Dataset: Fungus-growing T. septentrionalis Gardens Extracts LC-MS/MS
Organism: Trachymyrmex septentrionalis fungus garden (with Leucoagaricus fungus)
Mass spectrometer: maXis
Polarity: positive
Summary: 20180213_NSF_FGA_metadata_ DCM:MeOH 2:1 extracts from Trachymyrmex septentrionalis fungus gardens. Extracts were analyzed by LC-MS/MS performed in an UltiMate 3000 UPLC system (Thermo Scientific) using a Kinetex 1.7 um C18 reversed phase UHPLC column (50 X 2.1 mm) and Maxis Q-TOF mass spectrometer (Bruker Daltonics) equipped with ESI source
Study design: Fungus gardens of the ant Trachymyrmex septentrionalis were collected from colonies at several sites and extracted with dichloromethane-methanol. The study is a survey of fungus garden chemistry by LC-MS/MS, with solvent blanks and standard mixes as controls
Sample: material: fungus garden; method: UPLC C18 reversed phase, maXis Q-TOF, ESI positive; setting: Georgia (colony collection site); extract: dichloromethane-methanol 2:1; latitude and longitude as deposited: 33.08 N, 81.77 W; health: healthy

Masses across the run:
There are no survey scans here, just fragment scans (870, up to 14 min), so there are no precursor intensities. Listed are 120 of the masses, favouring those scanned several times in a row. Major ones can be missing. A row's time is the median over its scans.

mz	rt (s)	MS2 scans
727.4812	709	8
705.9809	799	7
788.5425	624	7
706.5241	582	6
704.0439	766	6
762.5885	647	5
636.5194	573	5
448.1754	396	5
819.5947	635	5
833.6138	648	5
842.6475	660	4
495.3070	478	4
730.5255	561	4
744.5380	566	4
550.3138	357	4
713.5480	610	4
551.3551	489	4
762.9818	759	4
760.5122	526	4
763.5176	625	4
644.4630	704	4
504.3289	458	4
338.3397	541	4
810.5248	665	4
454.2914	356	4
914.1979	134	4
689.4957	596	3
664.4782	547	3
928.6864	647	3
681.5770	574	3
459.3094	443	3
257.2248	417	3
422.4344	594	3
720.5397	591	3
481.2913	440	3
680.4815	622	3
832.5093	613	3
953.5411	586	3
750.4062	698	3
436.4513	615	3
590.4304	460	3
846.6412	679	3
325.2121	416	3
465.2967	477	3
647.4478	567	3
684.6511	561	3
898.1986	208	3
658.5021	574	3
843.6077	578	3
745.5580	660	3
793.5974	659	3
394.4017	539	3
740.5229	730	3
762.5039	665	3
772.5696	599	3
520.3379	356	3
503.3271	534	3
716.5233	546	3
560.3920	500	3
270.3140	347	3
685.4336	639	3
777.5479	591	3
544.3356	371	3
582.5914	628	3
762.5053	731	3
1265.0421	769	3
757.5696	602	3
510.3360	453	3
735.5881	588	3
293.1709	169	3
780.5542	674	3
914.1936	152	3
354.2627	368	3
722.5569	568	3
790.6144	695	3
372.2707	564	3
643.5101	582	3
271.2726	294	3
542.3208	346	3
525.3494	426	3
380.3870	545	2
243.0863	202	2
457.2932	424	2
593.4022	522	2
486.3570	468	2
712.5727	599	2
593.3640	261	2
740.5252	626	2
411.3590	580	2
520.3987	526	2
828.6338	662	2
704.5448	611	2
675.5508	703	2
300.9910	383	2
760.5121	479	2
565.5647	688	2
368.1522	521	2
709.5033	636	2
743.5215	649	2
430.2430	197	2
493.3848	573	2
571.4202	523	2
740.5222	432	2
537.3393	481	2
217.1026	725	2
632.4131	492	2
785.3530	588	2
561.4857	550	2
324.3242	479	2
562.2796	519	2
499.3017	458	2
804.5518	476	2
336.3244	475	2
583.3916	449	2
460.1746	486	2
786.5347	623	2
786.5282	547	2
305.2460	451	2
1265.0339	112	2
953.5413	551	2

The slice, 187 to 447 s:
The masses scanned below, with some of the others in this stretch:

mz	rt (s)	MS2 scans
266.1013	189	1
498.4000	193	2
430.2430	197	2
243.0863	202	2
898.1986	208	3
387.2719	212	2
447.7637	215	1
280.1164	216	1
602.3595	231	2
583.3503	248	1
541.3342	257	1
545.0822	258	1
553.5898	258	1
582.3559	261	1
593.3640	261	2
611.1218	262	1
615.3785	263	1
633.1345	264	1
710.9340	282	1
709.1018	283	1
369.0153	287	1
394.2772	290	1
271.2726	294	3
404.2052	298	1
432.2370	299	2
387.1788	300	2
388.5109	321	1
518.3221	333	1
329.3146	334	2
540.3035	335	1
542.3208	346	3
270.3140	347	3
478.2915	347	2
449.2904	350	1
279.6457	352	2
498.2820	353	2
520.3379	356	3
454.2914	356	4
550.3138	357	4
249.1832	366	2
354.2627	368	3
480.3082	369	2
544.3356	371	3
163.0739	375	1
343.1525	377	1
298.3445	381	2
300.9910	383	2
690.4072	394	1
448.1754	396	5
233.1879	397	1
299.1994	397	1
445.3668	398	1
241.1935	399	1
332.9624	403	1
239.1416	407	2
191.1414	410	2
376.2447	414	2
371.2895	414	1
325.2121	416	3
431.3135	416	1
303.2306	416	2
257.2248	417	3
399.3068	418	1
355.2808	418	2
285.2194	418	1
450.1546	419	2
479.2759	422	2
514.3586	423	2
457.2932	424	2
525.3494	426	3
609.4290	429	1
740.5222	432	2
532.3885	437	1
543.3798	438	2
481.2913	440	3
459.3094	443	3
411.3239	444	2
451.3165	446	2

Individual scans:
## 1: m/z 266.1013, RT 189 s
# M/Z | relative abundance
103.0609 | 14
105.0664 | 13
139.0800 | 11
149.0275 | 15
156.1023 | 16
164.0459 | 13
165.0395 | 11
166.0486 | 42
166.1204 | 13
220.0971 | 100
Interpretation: Best ion formula, uncertain: C13H16NO5+.

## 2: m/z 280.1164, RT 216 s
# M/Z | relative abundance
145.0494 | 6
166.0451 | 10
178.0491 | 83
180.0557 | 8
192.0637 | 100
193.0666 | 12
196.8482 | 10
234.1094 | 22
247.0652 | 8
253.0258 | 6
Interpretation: Best ion formula, uncertain: C14H18NO5+. This scan alone may not settle the call.

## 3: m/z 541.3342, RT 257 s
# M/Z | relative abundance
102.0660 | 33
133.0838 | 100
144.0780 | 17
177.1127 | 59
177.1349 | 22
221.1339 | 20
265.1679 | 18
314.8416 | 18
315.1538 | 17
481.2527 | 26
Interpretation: No confident match or formula.

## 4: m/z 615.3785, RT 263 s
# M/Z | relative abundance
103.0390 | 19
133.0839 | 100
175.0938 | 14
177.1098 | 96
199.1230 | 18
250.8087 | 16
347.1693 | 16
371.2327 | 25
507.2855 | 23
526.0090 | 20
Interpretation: Low-mass fragments fit 103.0390 C4H7O3+.

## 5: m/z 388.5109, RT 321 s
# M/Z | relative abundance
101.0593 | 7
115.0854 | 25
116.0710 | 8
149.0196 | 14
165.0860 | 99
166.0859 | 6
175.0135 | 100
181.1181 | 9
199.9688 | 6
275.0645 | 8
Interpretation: Low-mass fragments fit 116.0710 C5H10NO2+, 115.0854 C5H11N2O+.

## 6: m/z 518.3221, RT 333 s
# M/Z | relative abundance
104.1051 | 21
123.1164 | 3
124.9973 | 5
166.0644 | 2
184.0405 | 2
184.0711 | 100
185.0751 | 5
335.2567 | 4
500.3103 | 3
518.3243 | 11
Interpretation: The ion is C26H49NO7P+. This scan alone may not settle the call.

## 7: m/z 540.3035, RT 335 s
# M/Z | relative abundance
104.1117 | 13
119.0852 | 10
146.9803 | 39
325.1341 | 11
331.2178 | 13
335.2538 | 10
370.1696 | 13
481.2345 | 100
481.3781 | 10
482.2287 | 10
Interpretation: Likely the lipid LPC 18:3 (C26H48NO7P, [M+Na]+). Another ion of the same compound would help confirm this. Estimated probability 0.72.
Peak assignments:
- 119.0852 C9H11+
- 335.2538 C19H36NaO3+
- 481.2345 C23H39NaO7P+ (loss of C3H9N)
- 482.2287 C22H38NNaO7P+ (loss of C4H10)

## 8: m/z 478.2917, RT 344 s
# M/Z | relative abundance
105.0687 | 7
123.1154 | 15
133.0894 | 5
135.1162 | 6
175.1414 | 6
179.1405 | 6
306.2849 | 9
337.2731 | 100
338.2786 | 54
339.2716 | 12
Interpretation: lysophosphatidylethanolamine; LPE 18:2; C23H44NO7P; [M+H]+.
Peak assignments:
- 105.0687 C8H9+
- 135.1162 C10H15+
- 337.2731 C21H37O3+

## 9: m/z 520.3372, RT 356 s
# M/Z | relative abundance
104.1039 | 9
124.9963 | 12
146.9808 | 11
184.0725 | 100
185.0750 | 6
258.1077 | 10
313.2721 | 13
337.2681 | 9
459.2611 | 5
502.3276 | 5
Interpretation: A weak lead: LPC 18:2, C26H50NO7P, [M+H]+. Estimated probability 0.58.
Peak assignments:
- 184.0725 C5H15NO4P+
- 313.2721 C19H37O3+
- 502.3276 C26H49NO6P+ (loss of H2O)

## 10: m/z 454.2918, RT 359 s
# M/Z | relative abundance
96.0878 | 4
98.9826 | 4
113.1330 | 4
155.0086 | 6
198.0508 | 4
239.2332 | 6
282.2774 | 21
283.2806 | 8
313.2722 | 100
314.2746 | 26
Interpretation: LPE 16:0, C21H44NO7P, [M+H]+; lysophosphatidylethanolamine by its class-specific fragments.
Peak assignments:
- 113.1330 C8H17+
- 282.2774 C18H36NO+
- 313.2722 C19H37O3+

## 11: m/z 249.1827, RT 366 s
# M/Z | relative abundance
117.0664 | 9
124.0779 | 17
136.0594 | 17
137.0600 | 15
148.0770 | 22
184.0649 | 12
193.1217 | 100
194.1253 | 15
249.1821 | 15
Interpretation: Ranked ion formulas (unconfirmed): C16H25O2+, score 0.18. Precursor loses C4H8 to 193.1217.

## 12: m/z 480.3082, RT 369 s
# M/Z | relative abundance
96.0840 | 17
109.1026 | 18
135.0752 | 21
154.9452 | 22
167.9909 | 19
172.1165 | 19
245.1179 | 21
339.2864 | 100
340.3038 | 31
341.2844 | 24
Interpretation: [M+H]+ of LPE 18:1, C23H46NO7P (rule-based lipid annotation). Double-bond position and branching are not determined.
Peak assignments:
- 245.1179 C15H17O3+

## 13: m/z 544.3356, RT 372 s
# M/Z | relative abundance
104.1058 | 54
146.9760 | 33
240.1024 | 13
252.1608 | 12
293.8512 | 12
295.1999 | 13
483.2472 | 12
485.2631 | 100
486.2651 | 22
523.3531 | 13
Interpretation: Likely the lipid LPC 18:1 (C26H52NO7P, [M+Na]+).

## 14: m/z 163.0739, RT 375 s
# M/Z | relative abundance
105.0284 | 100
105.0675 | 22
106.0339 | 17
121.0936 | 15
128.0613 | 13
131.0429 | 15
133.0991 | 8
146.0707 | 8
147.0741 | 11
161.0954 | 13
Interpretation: Best ion formula, uncertain: C10H11O2+. This scan alone may not settle the call. Some main peaks are unassigned, so the spectrum may be mixed.

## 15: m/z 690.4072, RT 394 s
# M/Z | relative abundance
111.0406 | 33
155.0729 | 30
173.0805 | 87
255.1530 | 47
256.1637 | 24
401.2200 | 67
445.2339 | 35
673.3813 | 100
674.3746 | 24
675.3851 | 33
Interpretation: Precursor loses NH3 to 673.3813.

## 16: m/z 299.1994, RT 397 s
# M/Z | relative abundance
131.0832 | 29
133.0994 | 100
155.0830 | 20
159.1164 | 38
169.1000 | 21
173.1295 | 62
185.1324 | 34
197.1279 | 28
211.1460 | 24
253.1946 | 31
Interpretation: Best ion formula, uncertain: C20H27O2+. Some main peaks are unassigned, so the spectrum may be mixed.

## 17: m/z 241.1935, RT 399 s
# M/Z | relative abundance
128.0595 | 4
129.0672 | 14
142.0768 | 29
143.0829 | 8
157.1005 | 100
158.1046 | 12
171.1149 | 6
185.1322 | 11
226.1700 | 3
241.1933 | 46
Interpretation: The ion is C18H25+. Estimated probability 1.00.
Peak assignments:
- 142.0768 C11H10+•
- 157.1005 C12H13+ (loss of C6H12)
- 185.1322 C14H17+ (loss of C4H8)
- 241.1933 C18H25+ (precursor)

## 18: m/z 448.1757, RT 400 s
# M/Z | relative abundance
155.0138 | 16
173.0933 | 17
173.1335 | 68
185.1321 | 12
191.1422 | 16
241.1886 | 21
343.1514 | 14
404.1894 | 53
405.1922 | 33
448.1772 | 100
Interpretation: Low-mass fragments fit 173.1335 C13H17+.

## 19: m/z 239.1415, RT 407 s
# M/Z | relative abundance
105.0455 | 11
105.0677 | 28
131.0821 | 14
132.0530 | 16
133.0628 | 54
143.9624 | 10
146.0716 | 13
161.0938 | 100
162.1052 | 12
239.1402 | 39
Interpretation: Best ion formula, uncertain: C17H19O+. This scan alone may not settle the call. Some main peaks are unassigned, so the spectrum may be mixed.

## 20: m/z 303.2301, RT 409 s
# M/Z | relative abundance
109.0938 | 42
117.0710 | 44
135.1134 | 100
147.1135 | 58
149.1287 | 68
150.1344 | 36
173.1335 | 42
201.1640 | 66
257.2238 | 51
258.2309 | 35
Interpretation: The ion is C20H31O2+. Some main peaks are unassigned, so the spectrum may be mixed.

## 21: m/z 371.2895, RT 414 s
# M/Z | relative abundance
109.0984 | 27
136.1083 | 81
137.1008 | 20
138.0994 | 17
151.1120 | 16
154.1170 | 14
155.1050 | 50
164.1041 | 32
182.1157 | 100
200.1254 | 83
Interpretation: The ion is C20H39N2O4+. This scan alone may not settle the call. Some main peaks are unassigned, so the spectrum may be mixed.

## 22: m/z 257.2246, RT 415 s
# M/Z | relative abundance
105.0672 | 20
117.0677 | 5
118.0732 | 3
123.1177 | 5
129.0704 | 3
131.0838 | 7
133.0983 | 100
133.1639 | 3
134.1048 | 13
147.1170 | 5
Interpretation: Best ion formula, uncertain: C19H29+. Possibly formed in the source. Some main peaks are unassigned, so the spectrum may be mixed.

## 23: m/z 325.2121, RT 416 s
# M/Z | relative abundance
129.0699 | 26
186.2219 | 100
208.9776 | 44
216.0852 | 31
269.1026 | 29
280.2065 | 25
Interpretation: The ion is C20H30NaO2+. Another ion of the same compound would help confirm this. Some main peaks are unassigned, so the spectrum may be mixed.

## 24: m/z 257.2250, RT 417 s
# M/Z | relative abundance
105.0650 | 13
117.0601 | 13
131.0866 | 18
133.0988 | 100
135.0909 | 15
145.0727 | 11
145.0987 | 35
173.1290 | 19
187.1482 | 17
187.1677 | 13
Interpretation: Best ion formula, uncertain: C19H29+. Possibly formed in the source. Some main peaks are unassigned, so the spectrum may be mixed.

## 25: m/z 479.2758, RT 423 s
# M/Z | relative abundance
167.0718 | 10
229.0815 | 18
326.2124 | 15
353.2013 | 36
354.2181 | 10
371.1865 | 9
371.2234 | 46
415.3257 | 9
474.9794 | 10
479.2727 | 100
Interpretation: Ranked ion formulas (unconfirmed): C25H39N2O7+, score 0.10.

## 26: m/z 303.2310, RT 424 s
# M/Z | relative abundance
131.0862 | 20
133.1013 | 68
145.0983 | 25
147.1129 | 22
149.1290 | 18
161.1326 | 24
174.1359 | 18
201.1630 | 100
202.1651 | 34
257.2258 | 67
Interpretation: The ion is C20H31O2+. Estimated probability 1.00. Class: Prenol lipids.
Peak assignments:
- 131.0862 C10H11+
- 133.1013 C10H13+
- 161.1326 C12H17+
- 201.1630 C15H21+
- 257.2258 C19H29+ (loss of CH2O2)

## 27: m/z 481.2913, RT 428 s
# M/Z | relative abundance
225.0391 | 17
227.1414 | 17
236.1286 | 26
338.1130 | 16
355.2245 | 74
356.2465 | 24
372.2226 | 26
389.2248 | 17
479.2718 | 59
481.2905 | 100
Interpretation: Best ion formula, uncertain: C28H42NaO5+. This scan alone may not settle the call.

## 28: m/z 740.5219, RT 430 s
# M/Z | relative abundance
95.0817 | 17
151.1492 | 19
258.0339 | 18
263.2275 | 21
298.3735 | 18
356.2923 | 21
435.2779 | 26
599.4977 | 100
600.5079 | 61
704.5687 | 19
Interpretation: The ion is C41H75NO8P+. Estimated probability 0.97. Class: Glycerophospholipids.
Peak assignments:
- 151.1492 C11H19+
- 600.5079 C35H71NO4P+

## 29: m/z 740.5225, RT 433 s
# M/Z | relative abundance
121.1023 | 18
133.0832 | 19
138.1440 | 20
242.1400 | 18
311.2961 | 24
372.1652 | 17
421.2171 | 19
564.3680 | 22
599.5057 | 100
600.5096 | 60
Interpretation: Fragments are those of a phosphatidylethanolamine. Mass fits PE 36:4, C41H74NO8P, as [M+H]+. Only the total of carbons and double bonds is known.
Peak assignments:
- 121.1023 C9H13+
- 242.1400 C12H20NO4+
- 311.2961 C20H39O2+
- 564.3680 C28H55NO8P+
- 599.5057 C39H67O4+
- 600.5096 C35H71NO4P+

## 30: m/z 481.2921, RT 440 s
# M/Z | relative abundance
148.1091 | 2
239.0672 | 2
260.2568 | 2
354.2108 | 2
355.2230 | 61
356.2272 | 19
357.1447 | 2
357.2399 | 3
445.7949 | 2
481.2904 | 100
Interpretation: C28H42NaO5+; most likely C28H42O5 as [M+Na]+. No structure assigned. Estimated probability 0.80. Class: Prenol lipids.
Structure candidates for C28H42O5 [M+Na]+, most likely first:
- 0.41 Chaxine B, CC(C)C(C)C=CC(C)C1CCC2C(=CC(=O)OC3(C)CCC(O)CC3=O)C(=O)CCC21C
- 0.04 CC(C)C(C)C=CC(C)C1CCC2C(=CC(=O)OC3CCC(C)(O)C(=O)C3)C(=O)CCC21C
- 0.55 something else
Peak assignments:
- 355.2230 C21H32NaO3+
- 481.2904 C28H42NaO5+ (precursor)

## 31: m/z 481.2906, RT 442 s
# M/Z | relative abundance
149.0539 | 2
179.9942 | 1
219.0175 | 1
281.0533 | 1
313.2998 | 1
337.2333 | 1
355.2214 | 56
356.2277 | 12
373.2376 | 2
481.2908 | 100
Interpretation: Best ion formula, uncertain: C28H42NaO5+. This scan alone may not settle the call.

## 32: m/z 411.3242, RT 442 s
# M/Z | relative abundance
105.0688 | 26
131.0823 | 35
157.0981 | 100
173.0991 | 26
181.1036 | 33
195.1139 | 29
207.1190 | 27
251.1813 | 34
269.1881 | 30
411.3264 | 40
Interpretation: Best ion formula, uncertain: C28H43O2+. Some main peaks are unassigned, so the spectrum may be mixed.

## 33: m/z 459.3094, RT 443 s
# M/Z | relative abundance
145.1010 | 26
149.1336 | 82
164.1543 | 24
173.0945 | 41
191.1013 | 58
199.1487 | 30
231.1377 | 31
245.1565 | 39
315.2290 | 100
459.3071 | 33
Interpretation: Appears at about the same time as scan 30, and the two masses fit one molecule, C28H42O5, as [M+Na]+ there and [M+H]+ here. So this ion is probably C28H43O5+.

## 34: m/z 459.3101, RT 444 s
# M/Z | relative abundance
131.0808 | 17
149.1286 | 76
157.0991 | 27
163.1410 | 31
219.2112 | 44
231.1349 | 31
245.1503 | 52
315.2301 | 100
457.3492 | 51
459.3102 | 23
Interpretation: Elutes with scan 30, and together they fit one molecule, C28H42O5, as [M+Na]+ there and [M+H]+ here. That would make the ion C28H43O5+.

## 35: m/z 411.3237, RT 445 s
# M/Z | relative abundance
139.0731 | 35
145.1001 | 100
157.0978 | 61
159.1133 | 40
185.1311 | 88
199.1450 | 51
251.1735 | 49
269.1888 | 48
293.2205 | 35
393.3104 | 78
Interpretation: Ranked ion formulas (unconfirmed): C26H44NaO2+, score 0.26.

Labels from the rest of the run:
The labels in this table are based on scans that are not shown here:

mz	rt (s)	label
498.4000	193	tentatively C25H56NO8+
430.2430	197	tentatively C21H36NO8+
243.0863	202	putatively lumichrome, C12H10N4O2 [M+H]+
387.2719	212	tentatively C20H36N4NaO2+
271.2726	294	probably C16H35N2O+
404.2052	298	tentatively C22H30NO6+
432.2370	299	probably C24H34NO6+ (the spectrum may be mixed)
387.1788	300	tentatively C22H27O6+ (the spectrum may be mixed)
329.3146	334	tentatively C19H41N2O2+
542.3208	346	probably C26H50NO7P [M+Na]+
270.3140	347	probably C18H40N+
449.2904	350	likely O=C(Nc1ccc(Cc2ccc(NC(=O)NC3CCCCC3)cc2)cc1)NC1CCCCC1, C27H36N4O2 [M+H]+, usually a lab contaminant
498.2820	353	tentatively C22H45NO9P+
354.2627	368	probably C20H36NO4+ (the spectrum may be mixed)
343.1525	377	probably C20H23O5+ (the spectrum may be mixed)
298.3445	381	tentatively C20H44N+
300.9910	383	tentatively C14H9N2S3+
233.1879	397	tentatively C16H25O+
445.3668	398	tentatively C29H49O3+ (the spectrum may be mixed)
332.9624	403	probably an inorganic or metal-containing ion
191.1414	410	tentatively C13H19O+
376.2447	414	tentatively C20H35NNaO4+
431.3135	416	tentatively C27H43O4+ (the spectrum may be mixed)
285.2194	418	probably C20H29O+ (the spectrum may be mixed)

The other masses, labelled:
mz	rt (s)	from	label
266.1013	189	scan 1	tentatively C13H16NO5+
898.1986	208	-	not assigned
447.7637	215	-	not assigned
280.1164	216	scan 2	tentatively C14H18NO5+
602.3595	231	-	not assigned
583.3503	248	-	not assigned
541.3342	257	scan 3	not assigned
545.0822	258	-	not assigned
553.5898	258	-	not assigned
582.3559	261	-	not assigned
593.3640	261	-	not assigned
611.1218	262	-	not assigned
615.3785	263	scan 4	not assigned
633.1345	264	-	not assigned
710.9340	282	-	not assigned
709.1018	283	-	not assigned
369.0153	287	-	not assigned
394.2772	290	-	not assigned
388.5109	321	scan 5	not assigned
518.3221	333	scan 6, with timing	probably [M+H]+ of the molecule that gives 540.3035 (likely LPC 18:3)
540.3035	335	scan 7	likely LPC 18:3, C26H48NO7P [M+Na]+
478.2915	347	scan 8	LPE 18:2, C23H44NO7P [M+H]+
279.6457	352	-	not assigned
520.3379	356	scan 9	tentatively LPC 18:2, C26H50NO7P [M+H]+
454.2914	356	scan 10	LPE 16:0, C21H44NO7P [M+H]+
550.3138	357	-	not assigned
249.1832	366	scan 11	not assigned
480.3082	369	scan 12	LPE 18:1, C23H46NO7P [M+H]+
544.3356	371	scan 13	likely LPC 18:1, C26H52NO7P [M+Na]+
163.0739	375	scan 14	tentatively C10H11O2+ (the spectrum may be mixed)
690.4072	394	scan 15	not assigned
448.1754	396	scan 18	not assigned
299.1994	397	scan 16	tentatively C20H27O2+ (the spectrum may be mixed)
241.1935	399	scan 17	C18H25+
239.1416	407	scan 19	tentatively C17H19O+ (the spectrum may be mixed)
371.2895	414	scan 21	probably C20H39N2O4+ (the spectrum may be mixed)
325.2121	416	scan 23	probably C20H30NaO2+ (the spectrum may be mixed)
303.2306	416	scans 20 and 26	probably C20H31O2+ (the spectrum may be mixed)
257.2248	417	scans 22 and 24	tentatively C19H29+ (the spectrum may be mixed)
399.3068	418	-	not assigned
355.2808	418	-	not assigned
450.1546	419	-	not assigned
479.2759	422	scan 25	not assigned
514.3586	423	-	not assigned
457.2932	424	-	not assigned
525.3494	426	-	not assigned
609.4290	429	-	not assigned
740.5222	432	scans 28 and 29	PE 36:4, C41H74NO8P [M+H]+
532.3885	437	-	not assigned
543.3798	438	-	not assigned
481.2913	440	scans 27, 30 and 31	probably C28H42O5 [M+Na]+
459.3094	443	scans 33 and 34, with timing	probably [M+H]+ of the molecule that gives 481.2913 (C28H42O5)
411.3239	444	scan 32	tentatively C28H43O2+ (the spectrum may be mixed)
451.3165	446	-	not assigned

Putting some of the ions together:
- At 335 s, 2 masses probably come from one molecule, likely LPC 18:3 (C26H48NO7P): 540.3035 [M+Na]+ and 518.3221 [M+H]+.
- At 440 s, 2 masses probably come from one molecule, C28H42O5: 481.2913 [M+Na]+ and 459.3094 [M+H]+.